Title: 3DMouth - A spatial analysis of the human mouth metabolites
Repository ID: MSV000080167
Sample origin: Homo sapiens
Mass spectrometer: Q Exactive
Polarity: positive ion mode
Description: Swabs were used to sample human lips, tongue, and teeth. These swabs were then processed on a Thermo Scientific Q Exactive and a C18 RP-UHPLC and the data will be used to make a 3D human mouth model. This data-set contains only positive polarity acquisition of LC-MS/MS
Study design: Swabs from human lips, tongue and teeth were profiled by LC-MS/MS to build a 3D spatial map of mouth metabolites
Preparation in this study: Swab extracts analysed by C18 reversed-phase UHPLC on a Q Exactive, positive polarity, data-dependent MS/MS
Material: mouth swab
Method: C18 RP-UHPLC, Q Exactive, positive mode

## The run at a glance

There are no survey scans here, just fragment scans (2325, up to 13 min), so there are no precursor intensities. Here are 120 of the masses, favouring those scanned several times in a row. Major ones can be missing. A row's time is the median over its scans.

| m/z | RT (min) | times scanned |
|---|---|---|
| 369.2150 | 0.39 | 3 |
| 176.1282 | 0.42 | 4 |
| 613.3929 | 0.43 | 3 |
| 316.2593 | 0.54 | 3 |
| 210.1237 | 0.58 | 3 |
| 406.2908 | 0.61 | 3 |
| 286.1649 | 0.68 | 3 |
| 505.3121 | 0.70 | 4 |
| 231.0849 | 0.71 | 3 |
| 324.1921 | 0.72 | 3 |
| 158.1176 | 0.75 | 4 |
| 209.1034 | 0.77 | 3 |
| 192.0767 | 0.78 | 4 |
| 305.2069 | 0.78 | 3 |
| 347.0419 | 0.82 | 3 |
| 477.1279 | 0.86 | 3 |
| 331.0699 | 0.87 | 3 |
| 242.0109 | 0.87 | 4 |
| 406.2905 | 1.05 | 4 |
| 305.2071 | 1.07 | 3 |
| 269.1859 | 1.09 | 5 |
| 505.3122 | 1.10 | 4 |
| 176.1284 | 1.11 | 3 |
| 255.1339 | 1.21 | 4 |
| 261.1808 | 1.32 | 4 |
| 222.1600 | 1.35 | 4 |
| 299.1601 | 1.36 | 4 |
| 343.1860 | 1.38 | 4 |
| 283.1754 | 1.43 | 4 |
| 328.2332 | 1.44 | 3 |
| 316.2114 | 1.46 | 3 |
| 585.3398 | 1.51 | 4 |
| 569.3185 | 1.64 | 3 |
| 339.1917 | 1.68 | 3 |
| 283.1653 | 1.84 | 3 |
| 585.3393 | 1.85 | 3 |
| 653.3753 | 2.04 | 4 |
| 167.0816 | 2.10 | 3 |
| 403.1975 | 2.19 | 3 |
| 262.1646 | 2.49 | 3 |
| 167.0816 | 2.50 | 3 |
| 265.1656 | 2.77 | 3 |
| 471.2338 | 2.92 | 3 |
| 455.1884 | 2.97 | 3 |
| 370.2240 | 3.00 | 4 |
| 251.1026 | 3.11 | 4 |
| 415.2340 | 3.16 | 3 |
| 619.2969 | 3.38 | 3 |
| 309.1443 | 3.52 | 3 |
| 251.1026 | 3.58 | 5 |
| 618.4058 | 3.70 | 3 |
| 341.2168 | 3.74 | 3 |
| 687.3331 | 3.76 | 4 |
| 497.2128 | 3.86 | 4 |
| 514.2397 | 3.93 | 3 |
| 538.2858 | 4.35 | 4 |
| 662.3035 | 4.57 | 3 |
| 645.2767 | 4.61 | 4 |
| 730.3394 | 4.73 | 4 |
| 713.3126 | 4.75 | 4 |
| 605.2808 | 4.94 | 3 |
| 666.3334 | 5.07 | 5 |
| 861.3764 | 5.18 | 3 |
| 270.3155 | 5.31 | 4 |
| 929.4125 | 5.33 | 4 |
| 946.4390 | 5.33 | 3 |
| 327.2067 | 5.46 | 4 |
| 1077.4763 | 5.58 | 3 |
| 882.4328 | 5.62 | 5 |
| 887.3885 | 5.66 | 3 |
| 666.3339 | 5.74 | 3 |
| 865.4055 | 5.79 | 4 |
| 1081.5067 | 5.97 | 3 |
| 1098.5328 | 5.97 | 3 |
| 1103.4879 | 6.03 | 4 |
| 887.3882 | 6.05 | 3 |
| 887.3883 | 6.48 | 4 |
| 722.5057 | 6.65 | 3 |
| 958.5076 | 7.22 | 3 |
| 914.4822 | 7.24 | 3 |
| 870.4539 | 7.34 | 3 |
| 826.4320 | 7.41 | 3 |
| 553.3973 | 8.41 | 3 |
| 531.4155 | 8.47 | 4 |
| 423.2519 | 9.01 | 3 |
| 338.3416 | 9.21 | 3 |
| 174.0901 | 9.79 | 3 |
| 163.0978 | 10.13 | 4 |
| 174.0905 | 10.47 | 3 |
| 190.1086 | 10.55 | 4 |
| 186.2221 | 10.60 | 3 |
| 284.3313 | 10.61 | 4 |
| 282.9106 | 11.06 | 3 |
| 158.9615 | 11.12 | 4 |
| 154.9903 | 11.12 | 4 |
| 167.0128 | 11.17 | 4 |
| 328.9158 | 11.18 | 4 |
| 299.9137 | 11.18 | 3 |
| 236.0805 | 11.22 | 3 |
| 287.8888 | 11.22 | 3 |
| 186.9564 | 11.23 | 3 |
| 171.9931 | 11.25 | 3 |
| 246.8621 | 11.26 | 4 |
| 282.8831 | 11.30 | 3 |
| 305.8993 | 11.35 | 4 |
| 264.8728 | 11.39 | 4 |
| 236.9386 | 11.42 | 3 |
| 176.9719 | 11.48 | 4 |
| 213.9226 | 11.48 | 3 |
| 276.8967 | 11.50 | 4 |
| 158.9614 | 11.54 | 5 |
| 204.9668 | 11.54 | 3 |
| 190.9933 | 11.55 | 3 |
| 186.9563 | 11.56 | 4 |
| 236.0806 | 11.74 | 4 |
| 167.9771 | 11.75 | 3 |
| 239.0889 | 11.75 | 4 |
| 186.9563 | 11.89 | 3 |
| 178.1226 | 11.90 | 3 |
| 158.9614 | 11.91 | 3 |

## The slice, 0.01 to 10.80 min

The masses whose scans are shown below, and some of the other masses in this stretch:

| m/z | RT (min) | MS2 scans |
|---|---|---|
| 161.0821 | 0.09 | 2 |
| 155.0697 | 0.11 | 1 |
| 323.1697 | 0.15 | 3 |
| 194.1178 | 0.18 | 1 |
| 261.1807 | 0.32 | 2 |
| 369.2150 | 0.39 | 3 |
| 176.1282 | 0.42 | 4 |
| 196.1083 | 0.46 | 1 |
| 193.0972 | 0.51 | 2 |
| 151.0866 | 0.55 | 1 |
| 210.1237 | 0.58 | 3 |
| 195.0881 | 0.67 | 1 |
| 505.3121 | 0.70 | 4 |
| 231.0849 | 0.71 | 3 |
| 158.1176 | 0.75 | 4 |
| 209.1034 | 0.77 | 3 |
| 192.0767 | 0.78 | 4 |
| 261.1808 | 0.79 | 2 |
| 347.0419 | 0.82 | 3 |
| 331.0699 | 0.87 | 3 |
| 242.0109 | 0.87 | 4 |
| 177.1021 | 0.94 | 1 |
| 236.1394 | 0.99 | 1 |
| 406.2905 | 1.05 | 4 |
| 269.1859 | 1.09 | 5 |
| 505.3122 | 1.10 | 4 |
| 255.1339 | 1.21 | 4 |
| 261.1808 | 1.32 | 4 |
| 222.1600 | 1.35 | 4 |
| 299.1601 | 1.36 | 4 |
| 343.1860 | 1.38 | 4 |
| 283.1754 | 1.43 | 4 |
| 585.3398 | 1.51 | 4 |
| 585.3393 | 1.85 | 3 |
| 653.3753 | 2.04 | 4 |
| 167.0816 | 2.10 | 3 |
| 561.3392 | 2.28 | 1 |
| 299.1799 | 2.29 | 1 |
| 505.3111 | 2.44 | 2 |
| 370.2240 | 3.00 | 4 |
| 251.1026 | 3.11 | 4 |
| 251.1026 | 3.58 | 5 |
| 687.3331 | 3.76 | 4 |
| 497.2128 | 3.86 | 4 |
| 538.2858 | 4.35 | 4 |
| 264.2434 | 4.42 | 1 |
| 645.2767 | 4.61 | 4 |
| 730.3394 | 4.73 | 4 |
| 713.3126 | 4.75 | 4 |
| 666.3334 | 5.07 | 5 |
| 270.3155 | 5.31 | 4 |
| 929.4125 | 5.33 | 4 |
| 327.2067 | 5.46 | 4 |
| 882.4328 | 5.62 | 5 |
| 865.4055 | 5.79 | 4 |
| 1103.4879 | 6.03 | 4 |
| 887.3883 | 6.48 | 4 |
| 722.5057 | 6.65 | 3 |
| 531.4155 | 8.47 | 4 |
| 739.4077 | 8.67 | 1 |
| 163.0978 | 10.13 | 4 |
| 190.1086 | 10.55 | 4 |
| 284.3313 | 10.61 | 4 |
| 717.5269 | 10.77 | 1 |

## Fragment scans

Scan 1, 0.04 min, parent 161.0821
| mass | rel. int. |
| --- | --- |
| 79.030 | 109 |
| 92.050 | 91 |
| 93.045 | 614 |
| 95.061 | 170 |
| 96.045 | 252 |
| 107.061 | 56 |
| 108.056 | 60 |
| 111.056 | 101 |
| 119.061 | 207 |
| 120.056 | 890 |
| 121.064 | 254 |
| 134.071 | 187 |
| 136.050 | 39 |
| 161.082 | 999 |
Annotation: Ion formula C8H9N4+; adduct and structure open. Estimated probability 1.00.
Peaks:
161.082 C8H9N4+ (precursor)
134.071 C7H8N3+ (HCN lost)
120.056 C6H6N3+ (C2H3N lost)
119.061 C7H7N2+ (CH2N2 lost)
108.056 C5H6N3+ (C3H3N lost)
107.061 C6H7N2+ (C2H2N2 lost)
95.061 C5H7N2+ (C3H2N2 lost)
93.045 C5H5N2+ (C3H4N2 lost)
92.050 C6H6N+ (C2H3N3 lost)
79.030 C4H3N2+ (C4H6N2 lost)

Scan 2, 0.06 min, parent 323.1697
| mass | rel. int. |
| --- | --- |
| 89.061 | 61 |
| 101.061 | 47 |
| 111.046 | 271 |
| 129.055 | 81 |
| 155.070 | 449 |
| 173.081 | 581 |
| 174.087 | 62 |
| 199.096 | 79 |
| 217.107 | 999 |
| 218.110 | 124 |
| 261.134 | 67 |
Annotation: Ion formula C14H27O8+; adduct and structure open. Estimated probability 0.98.
Peaks:
261.134 C12H21O6+ (C2H6O2 lost)
217.107 C10H17O5+
129.055 C6H9O3+
111.046 C6H7O2+
101.061 C5H9O2+
89.061 C4H9O2+

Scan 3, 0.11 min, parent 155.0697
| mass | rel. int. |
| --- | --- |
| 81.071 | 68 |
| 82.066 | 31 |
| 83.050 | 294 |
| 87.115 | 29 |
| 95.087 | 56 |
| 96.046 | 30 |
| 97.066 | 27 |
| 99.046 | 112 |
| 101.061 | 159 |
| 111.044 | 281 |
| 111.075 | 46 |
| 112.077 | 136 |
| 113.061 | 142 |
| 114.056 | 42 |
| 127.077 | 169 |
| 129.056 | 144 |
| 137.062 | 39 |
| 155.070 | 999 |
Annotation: Ion formula C8H11O3+; adduct and structure open. Possibly formed in the source. Estimated probability 0.91.
Peaks:
137.062 C8H9O2+ (H2O lost)
129.056 C6H9O3+ (C2H2 lost)
127.077 C7H11O2+ (CO lost)
113.061 C6H9O2+ (C2H2O lost)
111.044 C6H7O2+ (C2H4O lost)
101.061 C5H9O2+ (C3H2O lost)
99.046 C5H7O2+ (C3H4O lost)
97.066 C6H9O+ (C2H2O2 lost)
83.050 C5H7O+ (C3H4O2 lost)
81.071 C6H9+ (C2H2O3 lost)

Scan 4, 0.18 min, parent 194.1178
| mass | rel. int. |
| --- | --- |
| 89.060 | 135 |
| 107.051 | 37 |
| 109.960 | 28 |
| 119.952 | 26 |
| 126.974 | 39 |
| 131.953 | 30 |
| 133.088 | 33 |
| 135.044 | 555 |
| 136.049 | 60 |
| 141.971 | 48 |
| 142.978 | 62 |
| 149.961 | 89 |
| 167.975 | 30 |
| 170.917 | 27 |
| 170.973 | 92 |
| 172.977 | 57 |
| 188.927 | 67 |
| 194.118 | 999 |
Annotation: Ion formula C11H16NO2+; adduct and structure open. Estimated probability 0.99.
Peaks:
194.118 C11H16NO2+ (precursor)
135.044 C8H7O2+ (C3H9N lost)
107.051 C7H7O+ (C4H9NO lost)

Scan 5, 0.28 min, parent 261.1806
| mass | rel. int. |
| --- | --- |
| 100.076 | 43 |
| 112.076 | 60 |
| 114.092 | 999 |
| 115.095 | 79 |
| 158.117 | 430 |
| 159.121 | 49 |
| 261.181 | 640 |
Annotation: Likely formula C12H24N2O4 ([M+H]+, ion C12H25N2O4+). Estimated probability 0.97.
Peaks:
261.181 C12H25N2O4+ (precursor)
158.117 C8H16NO2+
114.092 C6H12NO+
112.076 C6H10NO+
100.076 C5H10NO+
Structure candidates for C12H24N2O4 [M+H]+, most likely first:
[O-][N+]1(CCOCCN2CCOCC2)CCOCC1 (in silico) 0.12
none of these 0.88

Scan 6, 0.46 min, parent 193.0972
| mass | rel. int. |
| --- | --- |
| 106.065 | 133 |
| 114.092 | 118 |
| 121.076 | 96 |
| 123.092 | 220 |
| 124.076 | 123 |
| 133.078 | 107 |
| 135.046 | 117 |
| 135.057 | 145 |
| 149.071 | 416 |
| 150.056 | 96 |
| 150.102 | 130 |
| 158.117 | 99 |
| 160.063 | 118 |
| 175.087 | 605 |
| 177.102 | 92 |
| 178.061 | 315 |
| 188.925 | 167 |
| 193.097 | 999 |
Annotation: Ion formula C10H13N2O2+; adduct and structure open. Estimated probability 0.97.
Peaks:
193.097 C10H13N2O2+ (precursor)
175.087 C10H11N2O+ (H2O lost)
150.056 C8H8NO2+ (C2H5N lost)
149.071 C8H9N2O+ (C2H4O lost)
135.057 C7H7N2O+ (C3H6O lost)
135.046 C8H7O2+ (C2H6N2 lost)
133.078 C8H9N2+ (C2H4O2 lost)
124.076 C7H10NO+ (C3H3NO lost)
123.092 C7H11N2+ (C3H2O2 lost)
121.076 C7H9N2+ (C3H4O2 lost)
106.065 C7H8N+ (C3H5NO2 lost)

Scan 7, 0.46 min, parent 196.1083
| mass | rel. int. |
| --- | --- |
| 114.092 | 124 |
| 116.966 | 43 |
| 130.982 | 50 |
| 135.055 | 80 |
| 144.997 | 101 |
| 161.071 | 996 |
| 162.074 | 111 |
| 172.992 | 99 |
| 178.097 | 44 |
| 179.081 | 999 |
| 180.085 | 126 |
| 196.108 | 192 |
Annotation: Likely formula C9H13N3O2 ([M+H]+, ion C9H14N3O2+). Estimated probability 0.96.
Peaks:
196.108 C9H14N3O2+ (precursor)
179.081 C9H11N2O2+ (NH3 lost)
178.097 C9H12N3O+ (H2O lost)
161.071 C9H9N2O+ (H2O + NH3 lost)
135.055 C7H7N2O+ (C2H7NO lost)
114.092 C6H12NO+ (C3H2N2O lost)

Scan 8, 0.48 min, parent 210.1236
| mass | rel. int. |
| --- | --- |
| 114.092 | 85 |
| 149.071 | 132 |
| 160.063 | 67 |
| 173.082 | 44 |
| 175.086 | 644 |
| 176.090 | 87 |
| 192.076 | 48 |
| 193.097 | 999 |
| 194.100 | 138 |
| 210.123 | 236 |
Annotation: Likely formula C10H15N3O2 ([M+H]+, ion C10H16N3O2+). Estimated probability 1.00.
Peaks:
210.123 C10H16N3O2+ (precursor)
193.097 C10H13N2O2+ (NH3 lost)
175.086 C10H11N2O+ (H2O + NH3 lost)
149.071 C8H9N2O+ (C2H7NO lost)
114.092 C6H12NO+ (C4H4N2O lost)

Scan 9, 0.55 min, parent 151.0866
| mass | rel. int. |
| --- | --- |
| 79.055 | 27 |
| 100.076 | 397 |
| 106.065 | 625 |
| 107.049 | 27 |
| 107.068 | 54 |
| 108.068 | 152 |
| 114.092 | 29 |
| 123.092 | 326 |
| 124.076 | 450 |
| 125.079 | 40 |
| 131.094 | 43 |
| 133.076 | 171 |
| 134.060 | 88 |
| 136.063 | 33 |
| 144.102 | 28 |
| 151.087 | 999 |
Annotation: Likely formula C8H10N2O ([M+H]+, ion C8H11N2O+). Estimated probability 0.98.
Peaks:
151.087 C8H11N2O+ (precursor)
134.060 C8H8NO+ (NH3 lost)
133.076 C8H9N2+ (H2O lost)
124.076 C7H10NO+ (HCN lost)
123.092 C7H11N2+ (CO lost)
107.049 C7H7O+ (CH4N2 lost)
106.065 C7H8N+ (CH3NO lost)
79.055 C6H7+ (C2H4N2O lost)

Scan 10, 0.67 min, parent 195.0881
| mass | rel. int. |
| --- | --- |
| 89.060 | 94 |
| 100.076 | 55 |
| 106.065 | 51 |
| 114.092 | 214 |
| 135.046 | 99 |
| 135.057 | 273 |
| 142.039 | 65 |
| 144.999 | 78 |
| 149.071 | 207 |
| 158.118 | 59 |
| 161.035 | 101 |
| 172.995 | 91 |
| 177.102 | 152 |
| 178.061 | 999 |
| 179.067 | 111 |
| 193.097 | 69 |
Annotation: Likely formula C8H10N4O2 ([M+H]+, ion C8H11N4O2+). Estimated probability 0.75.
Peaks:
178.061 C8H8N3O2+ (NH3 lost)
135.057 C7H7N2O+ (CH4N2O lost)
106.065 C7H8N+ (CH3N3O2 lost)
100.076 C5H10NO+ (C3HN3O lost)

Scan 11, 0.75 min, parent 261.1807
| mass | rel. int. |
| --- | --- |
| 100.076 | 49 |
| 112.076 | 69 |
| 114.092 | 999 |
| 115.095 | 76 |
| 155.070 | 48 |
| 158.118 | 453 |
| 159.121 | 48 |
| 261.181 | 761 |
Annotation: Likely formula C12H24N2O4 ([M+H]+, ion C12H25N2O4+). Estimated probability 0.97.
Peaks:
261.181 C12H25N2O4+ (precursor)
158.118 C8H16NO2+
114.092 C6H12NO+
112.076 C6H10NO+
100.076 C5H10NO+
Structure candidates for C12H24N2O4 [M+H]+, most likely first:
[O-][N+]1(CCOCCN2CCOCC2)CCOCC1 (in silico) 0.12
none of these 0.88

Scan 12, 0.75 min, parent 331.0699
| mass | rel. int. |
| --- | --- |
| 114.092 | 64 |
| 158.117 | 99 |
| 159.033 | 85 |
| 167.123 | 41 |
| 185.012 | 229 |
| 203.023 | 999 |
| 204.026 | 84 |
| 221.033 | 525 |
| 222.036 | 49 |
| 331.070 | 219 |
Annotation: Mass differences fit C6H10O4 to 185.012. Formula candidates: C11H15N4O6S+ 0.25.

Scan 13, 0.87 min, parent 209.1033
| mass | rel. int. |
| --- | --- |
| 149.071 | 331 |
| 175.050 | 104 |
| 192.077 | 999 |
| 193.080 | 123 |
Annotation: Ion formula C9H13N4O2+; adduct and structure open. Estimated probability 1.00.
Peaks:
192.077 C9H10N3O2+ (NH3 lost)
149.071 C8H9N2O+ (CH4N2O lost)
Structure candidates, most likely first:
[3-(carbamoylamino)-4-methylphenyl]urea, Cc1ccc(NC(N)=O)cc1NC(N)=O as [M+H]+ 0.19
[3-(carbamoylamino)-2-methylphenyl]urea, Cc1c(NC(N)=O)cccc1NC(N)=O as [M+H]+ 0.06
(3-isocyanato-4-methylphenyl)urea, Cc1ccc(NC(N)=O)cc1N=C=O as [M+NH4]+ 0.05
none of these 0.70

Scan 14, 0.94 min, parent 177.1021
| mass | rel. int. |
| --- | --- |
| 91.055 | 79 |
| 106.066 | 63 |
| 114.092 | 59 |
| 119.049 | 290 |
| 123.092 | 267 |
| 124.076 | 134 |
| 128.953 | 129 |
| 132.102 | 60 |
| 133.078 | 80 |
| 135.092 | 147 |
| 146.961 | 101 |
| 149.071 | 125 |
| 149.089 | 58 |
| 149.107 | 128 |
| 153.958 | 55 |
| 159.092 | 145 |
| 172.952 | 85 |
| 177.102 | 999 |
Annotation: Likely formula C10H12N2O ([M+H]+, ion C10H13N2O+). Estimated probability 0.91.
Peaks:
177.102 C10H13N2O+ (precursor)
159.092 C10H11N2+ (H2O lost)
149.107 C9H13N2+ (CO lost)
149.071 C8H9N2O+ (C2H4 lost)
135.092 C8H11N2+ (C2H2O lost)
133.078 C8H9N2+ (C2H4O lost)
124.076 C7H10NO+ (C3H3N lost)
123.092 C7H11N2+ (C3H2O lost)
119.049 C8H7O+ (C2H6N2 lost)
106.066 C7H8N+ (C3H5NO lost)
91.055 C7H7+ (C3H6N2O lost)
Structure candidates for C10H12N2O [M+H]+, most likely first:
N-(3-amino-4-methylphenyl)prop-2-enamide, C=CC(=O)Nc1ccc(C)c(N)c1 0.17
none of these 0.83

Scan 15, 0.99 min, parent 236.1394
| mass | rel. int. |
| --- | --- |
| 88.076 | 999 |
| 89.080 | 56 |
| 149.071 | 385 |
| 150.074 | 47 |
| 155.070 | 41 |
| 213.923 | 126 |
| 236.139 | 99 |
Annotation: Likely formula C12H17N3O2 ([M+H]+, ion C12H18N3O2+). Estimated probability 0.96.
Peaks:
236.139 C12H18N3O2+ (precursor)
149.071 C8H9N2O+ (C4H9NO lost)
88.076 C4H10NO+
Structure candidates for C12H17N3O2 [M+H]+, most likely first:
N-(3-amino-4-methylphenyl)morpholine-4-carboxamide, Cc1ccc(NC(=O)N2CCOCC2)cc1N 0.23
N-(5-amino-2-methylphenyl)morpholine-4-carboxamide, Cc1ccc(N)cc1NC(=O)N1CCOCC1 0.05
none of these 0.72

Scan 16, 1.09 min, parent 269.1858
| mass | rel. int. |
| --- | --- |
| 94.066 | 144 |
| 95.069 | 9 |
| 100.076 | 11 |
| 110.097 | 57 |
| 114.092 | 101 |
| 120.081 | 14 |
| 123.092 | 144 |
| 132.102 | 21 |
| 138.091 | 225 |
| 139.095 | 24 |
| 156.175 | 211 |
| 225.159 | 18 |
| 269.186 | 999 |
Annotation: Ion formula C14H25N2O3+; adduct and structure open. Estimated probability 0.96.
Peaks:
269.186 C14H25N2O3+ (precursor)
225.159 C12H21N2O2+ (C2H4O lost)
156.175 C10H22N+
138.091 C8H12NO+
132.102 C6H14NO2+
123.092 C7H11N2+
120.081 C8H10N+
114.092 C6H12NO+
110.097 C7H12N+
100.076 C5H10NO+
94.066 C6H8N+

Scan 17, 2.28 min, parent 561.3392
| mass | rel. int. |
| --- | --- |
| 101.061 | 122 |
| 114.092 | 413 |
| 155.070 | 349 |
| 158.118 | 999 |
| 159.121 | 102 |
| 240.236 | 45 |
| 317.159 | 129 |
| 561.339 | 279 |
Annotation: Formula candidates: C27H49N2O10+ 0.10.

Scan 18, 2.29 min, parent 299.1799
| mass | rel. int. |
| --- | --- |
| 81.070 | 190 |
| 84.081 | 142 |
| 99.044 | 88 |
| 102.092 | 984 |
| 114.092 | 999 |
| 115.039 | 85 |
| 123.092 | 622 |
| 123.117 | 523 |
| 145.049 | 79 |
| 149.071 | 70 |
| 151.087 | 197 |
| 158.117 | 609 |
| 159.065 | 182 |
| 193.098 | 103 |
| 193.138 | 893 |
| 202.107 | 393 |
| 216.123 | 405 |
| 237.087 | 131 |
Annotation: Fragments with one fitting formula: 84.081 C5H10N+. Formula candidates: C15H27N2O2S+ 0.12.

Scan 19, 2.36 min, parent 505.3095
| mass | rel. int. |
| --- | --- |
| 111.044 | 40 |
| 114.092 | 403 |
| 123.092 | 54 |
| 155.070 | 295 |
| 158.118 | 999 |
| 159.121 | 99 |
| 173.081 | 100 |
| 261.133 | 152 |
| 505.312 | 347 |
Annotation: Ion formula probably C24H45N2O9+. Estimated probability 0.50.
Peaks:
505.312 C24H45N2O9+ (precursor)
261.133 C12H21O6+
158.118 C8H16NO2+
123.092 C7H11N2+
114.092 C6H12NO+
111.044 C6H7O2+

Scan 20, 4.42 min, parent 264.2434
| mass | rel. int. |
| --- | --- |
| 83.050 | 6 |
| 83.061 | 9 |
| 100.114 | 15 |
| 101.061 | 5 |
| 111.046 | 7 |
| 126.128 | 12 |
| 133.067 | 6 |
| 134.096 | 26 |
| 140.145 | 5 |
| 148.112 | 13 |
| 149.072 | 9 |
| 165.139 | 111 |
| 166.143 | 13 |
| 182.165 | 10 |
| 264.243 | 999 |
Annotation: Ion formula probably C16H30N3+. Estimated probability 0.55.
Peaks:
264.243 C16H30N3+ (precursor)
182.165 C10H20N3+ (C6H10 lost)
165.139 C10H17N2+ (C6H13N lost)
148.112 C10H14N+
140.145 C9H18N+
134.096 C9H12N+
126.128 C8H16N+
100.114 C6H14N+
83.061 C4H7N2+

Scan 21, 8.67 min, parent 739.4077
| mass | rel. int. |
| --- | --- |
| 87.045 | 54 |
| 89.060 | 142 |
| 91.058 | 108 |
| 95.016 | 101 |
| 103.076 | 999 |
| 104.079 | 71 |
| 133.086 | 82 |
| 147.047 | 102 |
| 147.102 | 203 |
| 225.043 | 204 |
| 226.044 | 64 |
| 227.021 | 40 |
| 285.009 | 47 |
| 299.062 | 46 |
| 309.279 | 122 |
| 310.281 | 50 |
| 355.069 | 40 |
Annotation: Fragments with one fitting formula: 89.060 C4H9O2+, 87.045 C4H7O2+.

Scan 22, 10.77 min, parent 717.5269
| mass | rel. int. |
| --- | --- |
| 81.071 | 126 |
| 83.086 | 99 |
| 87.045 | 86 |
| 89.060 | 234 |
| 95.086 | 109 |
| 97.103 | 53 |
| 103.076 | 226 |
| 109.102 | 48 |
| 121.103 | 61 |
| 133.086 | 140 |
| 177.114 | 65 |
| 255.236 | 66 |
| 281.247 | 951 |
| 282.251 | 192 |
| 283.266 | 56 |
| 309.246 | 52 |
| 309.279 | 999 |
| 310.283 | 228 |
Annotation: Fragments with one fitting formula: 121.103 C9H13+, 97.103 C7H13+, 89.060 C4H9O2+, 87.045 C4H7O2+, 83.086 C6H11+. Possible markers: 89.060 (polyethylene glycol unit).

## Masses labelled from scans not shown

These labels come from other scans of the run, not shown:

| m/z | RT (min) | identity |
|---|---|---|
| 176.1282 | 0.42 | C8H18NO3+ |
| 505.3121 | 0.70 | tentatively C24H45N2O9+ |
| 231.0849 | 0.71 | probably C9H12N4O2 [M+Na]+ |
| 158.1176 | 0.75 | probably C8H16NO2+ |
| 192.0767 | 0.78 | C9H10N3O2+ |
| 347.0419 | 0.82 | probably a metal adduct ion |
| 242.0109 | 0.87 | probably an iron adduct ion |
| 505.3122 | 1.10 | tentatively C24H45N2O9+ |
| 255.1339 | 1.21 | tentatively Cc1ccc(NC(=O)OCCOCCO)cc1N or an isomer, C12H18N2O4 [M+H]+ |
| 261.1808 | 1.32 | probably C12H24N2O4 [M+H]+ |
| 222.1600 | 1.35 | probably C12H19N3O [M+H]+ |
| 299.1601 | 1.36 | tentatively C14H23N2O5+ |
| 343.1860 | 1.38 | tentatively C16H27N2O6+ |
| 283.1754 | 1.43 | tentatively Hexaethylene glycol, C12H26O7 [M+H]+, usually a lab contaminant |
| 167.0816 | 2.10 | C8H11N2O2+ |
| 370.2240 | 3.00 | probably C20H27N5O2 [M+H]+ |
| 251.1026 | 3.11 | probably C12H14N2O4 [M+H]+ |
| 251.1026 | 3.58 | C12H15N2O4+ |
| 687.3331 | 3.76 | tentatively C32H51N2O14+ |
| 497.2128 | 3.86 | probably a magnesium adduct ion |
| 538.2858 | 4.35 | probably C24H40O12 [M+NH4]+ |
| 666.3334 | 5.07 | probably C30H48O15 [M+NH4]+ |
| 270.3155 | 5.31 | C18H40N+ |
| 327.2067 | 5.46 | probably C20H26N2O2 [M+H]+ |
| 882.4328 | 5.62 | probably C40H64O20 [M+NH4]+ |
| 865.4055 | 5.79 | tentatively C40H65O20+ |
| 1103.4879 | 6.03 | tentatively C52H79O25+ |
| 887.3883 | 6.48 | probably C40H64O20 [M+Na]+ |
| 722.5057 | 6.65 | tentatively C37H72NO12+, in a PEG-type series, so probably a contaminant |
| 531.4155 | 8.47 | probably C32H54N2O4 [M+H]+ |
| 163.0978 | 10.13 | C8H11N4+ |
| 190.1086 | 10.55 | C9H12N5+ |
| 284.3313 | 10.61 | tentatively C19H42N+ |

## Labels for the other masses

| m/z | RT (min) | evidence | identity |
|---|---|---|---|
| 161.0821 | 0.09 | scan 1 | C8H9N4+ |
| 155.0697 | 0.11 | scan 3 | C8H11O3+ |
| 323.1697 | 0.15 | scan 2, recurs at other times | C14H27O8+ (perhaps background, or a peak's tail) |
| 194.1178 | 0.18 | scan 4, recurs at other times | C11H16NO2+ (perhaps background, or a peak's tail) |
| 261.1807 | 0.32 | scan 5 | probably C12H24N2O4 [M+H]+ |
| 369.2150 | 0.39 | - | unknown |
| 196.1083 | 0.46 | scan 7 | probably C9H13N3O2 [M+H]+ |
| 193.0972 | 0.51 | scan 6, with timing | probably [M+H-NH3]+ of the molecule that gives 210.1237 (C10H15N3O2) |
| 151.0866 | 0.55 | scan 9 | probably C8H10N2O [M+H]+ |
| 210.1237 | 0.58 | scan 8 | probably C10H15N3O2 [M+H]+ |
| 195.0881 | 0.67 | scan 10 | probably C8H10N4O2 [M+H]+ |
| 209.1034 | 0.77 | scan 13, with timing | probably [M+H]+ of the molecule that gives 231.0849 (C9H12N4O2) |
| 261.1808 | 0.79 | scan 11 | probably C12H24N2O4 [M+H]+ |
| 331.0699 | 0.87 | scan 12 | unknown |
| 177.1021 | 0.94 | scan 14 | probably C10H12N2O [M+H]+ |
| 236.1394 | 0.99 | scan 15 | probably C12H17N3O2 [M+H]+ |
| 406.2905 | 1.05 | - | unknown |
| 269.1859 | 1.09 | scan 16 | C14H25N2O3+ |
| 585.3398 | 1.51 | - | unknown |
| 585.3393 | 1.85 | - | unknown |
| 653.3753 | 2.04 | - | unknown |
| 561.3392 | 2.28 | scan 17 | unknown |
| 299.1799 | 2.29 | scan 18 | unknown |
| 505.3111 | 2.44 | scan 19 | tentatively C24H45N2O9+ |
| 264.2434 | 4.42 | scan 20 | tentatively C16H30N3+ |
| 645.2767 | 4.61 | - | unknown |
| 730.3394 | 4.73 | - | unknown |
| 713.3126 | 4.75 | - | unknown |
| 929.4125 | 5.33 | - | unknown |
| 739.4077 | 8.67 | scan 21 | unknown |
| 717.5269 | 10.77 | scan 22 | unknown |

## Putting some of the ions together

- At 0.58 min, 2 masses probably come from one molecule, C10H15N3O2: 210.1237 [M+H]+ and 193.0972 [M+H-NH3]+.
- At 0.71 min, 2 masses probably come from one molecule, C9H12N4O2: 231.0849 [M+Na]+ and 209.1034 [M+H]+.